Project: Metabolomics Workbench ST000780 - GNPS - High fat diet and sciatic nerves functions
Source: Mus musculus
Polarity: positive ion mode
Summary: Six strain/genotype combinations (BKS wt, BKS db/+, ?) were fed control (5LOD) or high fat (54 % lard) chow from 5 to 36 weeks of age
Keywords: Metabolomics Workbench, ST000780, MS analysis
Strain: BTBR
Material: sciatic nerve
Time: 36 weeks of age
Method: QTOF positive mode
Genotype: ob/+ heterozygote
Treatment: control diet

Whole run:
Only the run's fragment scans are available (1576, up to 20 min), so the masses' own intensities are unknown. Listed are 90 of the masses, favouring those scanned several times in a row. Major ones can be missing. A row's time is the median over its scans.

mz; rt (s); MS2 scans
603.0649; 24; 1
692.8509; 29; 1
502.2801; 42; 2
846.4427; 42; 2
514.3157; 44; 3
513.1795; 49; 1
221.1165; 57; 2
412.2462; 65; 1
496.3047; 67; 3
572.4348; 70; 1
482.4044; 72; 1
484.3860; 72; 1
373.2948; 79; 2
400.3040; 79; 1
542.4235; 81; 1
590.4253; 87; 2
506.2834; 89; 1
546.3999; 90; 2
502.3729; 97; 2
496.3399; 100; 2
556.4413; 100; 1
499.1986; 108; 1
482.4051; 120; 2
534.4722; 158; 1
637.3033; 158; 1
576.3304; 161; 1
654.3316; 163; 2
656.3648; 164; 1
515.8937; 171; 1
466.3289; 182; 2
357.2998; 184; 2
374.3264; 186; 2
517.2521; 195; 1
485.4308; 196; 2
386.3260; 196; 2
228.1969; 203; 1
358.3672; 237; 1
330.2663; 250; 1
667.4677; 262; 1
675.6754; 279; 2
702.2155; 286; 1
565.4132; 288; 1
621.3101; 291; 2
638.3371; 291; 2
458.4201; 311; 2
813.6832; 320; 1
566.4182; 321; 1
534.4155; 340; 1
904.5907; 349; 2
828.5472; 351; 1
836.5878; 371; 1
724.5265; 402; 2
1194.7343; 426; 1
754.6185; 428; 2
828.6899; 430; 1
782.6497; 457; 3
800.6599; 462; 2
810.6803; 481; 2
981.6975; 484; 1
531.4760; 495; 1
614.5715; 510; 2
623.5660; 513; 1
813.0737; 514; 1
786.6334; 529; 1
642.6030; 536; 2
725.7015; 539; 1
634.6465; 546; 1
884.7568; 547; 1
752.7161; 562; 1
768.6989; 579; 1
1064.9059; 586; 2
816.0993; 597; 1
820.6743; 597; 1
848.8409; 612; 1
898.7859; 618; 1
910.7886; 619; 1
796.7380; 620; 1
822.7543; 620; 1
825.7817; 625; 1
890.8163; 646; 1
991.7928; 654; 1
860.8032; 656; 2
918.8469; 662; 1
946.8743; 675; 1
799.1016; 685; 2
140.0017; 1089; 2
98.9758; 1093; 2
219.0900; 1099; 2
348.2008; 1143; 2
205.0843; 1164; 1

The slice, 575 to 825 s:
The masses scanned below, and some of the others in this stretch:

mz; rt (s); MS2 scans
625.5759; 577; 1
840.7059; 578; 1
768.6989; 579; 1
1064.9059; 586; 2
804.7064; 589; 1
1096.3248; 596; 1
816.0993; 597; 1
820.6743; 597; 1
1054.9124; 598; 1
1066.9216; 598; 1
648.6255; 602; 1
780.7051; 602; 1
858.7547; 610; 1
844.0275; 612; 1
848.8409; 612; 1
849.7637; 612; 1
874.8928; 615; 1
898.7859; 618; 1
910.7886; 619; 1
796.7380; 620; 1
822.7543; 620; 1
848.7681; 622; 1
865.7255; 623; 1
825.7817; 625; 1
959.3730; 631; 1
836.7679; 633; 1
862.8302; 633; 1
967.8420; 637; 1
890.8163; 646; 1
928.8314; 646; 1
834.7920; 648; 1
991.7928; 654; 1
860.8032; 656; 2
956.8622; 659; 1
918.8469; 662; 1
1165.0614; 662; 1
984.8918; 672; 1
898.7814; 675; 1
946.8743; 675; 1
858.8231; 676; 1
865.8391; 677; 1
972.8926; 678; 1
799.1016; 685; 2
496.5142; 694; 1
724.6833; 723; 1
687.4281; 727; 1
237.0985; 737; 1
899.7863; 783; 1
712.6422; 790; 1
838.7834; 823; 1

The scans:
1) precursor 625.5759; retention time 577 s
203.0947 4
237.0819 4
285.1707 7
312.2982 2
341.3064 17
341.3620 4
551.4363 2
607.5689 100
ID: Ion formula probably C39H77O5+.
Assigned peaks:
341.3064: C21H41O3+
607.5689: C39H75O4+ loss of H2O

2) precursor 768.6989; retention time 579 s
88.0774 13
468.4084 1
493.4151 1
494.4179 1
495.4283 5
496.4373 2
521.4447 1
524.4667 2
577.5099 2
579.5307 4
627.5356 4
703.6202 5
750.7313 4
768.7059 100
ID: Unassigned.

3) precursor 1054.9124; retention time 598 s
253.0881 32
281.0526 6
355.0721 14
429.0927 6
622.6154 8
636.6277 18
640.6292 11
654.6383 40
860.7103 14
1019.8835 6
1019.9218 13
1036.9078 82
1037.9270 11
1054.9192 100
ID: Ion formula C63H122NO10+; adduct and structure open. The selected precursor is its M+2 isotope peak.

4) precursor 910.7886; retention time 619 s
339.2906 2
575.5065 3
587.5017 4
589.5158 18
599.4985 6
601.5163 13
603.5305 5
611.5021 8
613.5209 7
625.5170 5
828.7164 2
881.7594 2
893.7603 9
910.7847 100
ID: Level 3: TG 55:6 | C58H100O6 | [M+NH4]+.
Assigned peaks:
339.2906: C21H39O3+
575.5065: C37H67O4+
587.5017: C38H67O4+
611.5021: C40H67O4+
613.5209: C40H69O4+
625.5170: C41H69O4+
881.7594: C57H101O6+ loss of CH3N
893.7603: C58H101O6+ loss of NH3
910.7847: C58H104NO6+ precursor

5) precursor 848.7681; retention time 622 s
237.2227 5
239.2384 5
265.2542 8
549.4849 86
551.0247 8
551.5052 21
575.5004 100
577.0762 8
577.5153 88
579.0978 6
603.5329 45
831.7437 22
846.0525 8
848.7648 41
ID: [M+NH4]+ of TG 50:2, C53H98O6 (rule-based lipid annotation).
Assigned peaks:
237.2227: C16H29O+
239.2384: C16H31O+
265.2542: C18H33O+
551.5052: C35H67O4+
603.5329: C39H71O4+
831.7437: C53H99O6+ loss of NH3
848.7648: C53H102NO6+ precursor

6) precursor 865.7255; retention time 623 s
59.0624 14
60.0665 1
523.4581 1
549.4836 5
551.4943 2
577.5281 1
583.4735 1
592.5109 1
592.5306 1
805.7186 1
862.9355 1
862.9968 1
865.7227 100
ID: Ion formula C54H98NaO6+; adduct and structure open. This ion alone may not settle the call.

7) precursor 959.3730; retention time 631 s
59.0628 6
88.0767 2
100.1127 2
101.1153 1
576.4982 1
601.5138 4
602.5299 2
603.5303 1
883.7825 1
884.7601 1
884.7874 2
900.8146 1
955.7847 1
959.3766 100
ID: Low-mass fragments fit 100.1127 C6H14N+, 88.0767 C4H10NO+.

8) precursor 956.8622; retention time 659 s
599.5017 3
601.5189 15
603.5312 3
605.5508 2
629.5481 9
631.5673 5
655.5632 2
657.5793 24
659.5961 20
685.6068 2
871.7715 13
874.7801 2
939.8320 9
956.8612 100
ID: Ion formula C61H114NO6+; adduct and structure open.

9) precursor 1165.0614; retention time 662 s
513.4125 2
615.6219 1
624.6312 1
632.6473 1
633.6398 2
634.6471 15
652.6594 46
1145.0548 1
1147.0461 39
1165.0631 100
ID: Ion formula probably C72H140NO9+. The selected precursor is its M+2 isotope peak.

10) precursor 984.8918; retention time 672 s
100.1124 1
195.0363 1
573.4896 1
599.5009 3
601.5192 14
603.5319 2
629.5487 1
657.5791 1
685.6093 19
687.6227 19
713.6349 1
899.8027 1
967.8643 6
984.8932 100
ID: Ion formula C63H118NO6+; adduct and structure open.
Assigned peaks:
573.4896: C37H65O4+
601.5192: C39H69O4+
629.5487: C41H73O4+
687.6227: C44H81NO4+•
984.8932: C63H118NO6+ precursor

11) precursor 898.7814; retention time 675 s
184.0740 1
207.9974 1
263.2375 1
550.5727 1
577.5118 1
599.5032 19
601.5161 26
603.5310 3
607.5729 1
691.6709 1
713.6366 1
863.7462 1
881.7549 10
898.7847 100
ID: Ion formula C57H104NO6+; adduct and structure open.

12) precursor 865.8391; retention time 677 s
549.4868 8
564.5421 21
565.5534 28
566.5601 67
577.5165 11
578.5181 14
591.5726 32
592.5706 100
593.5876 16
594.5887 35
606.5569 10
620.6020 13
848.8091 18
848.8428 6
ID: Ion formula probably C55H110NO5+. The selected precursor is its M+1 isotope peak.

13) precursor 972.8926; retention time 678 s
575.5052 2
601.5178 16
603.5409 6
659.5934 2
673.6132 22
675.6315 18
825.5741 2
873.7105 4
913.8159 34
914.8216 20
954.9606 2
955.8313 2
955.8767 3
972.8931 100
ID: Ion formula probably C62H118NO6+.
Assigned peaks:
575.5052: C37H67O4+
601.5178: C39H69O4+
673.6132: C44H81O4+
675.6315: C44H83O4+
914.8216: C58H108NO6+ loss of C4H10
955.8767: C62H115O6+ loss of NH3
972.8931: C62H118NO6+ precursor

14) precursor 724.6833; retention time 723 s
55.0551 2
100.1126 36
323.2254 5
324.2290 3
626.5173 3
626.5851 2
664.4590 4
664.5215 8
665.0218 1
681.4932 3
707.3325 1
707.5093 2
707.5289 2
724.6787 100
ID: Low-mass fragments fit 100.1126 C6H14N+, 55.0551 C4H7+. Tentative formulas, best first: C45H90NO5+, score 0.37.

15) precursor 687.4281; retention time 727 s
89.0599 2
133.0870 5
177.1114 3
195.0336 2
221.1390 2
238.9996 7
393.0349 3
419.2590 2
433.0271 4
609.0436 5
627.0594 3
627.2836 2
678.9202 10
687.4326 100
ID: Low-mass fragments fit 133.0870 C6H13O3+, 89.0599 C4H9O2+.

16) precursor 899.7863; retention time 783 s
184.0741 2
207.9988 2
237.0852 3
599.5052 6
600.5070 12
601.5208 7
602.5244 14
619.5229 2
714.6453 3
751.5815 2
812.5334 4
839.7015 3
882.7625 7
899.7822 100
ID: Ion formula probably C57H104NO6+. The selected precursor is its M+1 isotope peak.

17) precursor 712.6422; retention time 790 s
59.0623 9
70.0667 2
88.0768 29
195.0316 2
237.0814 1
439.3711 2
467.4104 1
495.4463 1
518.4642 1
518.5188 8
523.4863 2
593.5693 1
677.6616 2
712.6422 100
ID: Ion formula probably C43H86NO6+.
Assigned peaks:
467.4104: C29H55O4+
712.6422: C43H86NO6+ precursor

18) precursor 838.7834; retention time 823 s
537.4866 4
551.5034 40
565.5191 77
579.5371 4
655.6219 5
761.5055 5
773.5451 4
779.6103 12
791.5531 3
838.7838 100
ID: Level 3: TG 49:0 | C52H100O6 | [M+NH4]+.
Assigned peaks:
537.4866: C34H65O4+
551.5034: C35H67O4+
565.5191: C36H69O4+
579.5371: C37H71O4+
655.6219: C41H83O5+
838.7838: C52H104NO6+ precursor

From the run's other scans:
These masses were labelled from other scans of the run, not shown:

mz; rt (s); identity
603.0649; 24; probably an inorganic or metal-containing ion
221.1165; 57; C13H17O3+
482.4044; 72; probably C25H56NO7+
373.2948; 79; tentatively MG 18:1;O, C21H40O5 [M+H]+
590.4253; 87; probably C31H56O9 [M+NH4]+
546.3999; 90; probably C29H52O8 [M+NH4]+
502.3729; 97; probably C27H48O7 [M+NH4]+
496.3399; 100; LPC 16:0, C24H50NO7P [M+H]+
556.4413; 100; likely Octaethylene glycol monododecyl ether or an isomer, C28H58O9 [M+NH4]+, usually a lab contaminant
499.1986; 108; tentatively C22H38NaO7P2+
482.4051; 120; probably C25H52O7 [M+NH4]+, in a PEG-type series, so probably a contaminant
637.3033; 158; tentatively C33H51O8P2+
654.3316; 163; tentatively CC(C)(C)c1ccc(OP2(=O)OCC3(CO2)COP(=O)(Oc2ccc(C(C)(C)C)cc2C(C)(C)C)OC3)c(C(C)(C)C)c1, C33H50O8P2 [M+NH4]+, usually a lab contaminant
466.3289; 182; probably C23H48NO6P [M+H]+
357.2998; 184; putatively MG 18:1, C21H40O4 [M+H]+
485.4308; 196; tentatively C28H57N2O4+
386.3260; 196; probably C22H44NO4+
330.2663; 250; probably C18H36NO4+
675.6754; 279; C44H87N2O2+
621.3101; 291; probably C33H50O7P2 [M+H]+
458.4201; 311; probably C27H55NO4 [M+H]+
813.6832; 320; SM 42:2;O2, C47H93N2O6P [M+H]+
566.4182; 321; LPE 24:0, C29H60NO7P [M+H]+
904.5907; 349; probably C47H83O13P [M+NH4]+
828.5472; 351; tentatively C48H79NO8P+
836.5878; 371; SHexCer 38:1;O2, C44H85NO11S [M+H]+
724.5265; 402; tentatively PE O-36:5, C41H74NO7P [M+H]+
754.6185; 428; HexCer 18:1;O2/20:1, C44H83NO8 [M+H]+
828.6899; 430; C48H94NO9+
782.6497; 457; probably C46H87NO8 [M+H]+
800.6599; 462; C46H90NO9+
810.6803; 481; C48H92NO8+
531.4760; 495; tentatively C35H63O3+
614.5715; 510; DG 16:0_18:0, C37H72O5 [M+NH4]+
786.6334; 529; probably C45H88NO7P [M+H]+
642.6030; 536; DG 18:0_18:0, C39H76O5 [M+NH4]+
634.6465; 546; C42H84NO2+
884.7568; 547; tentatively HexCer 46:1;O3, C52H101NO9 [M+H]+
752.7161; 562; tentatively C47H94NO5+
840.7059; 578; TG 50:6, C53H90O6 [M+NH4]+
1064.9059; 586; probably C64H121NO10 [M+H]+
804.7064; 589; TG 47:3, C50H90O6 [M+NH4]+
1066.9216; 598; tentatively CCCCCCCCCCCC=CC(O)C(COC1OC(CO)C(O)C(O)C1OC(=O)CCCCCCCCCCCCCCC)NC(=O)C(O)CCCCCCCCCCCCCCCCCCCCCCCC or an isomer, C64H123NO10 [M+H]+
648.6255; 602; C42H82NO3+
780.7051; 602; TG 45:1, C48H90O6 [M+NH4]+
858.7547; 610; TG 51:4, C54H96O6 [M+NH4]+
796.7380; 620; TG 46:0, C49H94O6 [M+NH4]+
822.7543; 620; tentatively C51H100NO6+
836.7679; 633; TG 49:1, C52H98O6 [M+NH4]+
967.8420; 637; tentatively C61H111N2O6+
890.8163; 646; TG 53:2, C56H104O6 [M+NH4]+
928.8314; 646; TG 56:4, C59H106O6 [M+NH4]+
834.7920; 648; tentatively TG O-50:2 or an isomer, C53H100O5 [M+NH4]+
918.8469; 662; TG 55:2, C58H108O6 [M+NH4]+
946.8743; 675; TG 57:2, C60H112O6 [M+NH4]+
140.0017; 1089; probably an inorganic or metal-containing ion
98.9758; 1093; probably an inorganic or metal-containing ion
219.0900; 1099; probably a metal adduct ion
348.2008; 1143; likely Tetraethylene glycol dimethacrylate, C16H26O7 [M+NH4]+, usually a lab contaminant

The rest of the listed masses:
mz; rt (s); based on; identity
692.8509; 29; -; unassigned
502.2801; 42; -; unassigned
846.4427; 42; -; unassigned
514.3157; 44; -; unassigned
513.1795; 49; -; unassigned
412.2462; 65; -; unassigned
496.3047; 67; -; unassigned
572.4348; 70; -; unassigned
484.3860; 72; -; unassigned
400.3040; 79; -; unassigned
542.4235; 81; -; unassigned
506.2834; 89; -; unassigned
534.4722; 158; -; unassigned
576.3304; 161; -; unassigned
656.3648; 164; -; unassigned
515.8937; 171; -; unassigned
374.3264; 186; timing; probably [M+NH4]+ of the molecule that gives 357.2998 (putatively MG 18:1)
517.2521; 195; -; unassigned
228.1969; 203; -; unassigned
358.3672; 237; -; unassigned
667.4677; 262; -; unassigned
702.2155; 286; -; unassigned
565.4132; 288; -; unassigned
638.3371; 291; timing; probably [M+NH4]+ of the molecule that gives 621.3101 (C33H50O7P2)
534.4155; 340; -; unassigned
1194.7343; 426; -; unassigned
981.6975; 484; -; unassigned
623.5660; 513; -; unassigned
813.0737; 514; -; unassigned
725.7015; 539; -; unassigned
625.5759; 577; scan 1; tentatively C39H77O5+
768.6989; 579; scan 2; unassigned
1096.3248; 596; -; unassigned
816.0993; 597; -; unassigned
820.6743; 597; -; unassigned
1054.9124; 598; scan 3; perhaps an isotope peak of C63H122NO10+
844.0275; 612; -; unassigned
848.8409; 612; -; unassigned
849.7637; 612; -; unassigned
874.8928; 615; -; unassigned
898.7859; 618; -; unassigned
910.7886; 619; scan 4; TG 55:6, C58H100O6 [M+NH4]+
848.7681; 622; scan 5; TG 50:2, C53H98O6 [M+NH4]+
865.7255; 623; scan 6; probably C54H98NaO6+
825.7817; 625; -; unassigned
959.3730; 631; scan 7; unassigned
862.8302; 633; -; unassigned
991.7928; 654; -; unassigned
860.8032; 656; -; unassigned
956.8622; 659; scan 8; probably C61H114NO6+
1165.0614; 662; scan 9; perhaps an isotope peak of C72H140NO9+
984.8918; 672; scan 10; C63H118NO6+
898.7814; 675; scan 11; probably C57H104NO6+
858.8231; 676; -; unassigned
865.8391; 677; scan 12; perhaps an isotope peak of C55H110NO5+
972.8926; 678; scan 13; tentatively C62H118NO6+
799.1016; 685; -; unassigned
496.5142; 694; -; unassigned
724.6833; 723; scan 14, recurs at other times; unassigned (perhaps background, or a peak's tail)
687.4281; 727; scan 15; unassigned
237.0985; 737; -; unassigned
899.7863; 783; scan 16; perhaps an isotope peak of C57H104NO6+
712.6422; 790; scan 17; tentatively C43H86NO6+
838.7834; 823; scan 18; TG 49:0, C52H100O6 [M+NH4]+
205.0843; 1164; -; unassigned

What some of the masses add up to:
- At 184 s, 2 masses probably come from one molecule, putatively MG 18:1 (C21H40O4): 357.2998 [M+H]+ and 374.3264 [M+NH4]+.
- At 291 s, 2 masses probably come from one molecule, C33H50O7P2: 621.3101 [M+H]+ and 638.3371 [M+NH4]+.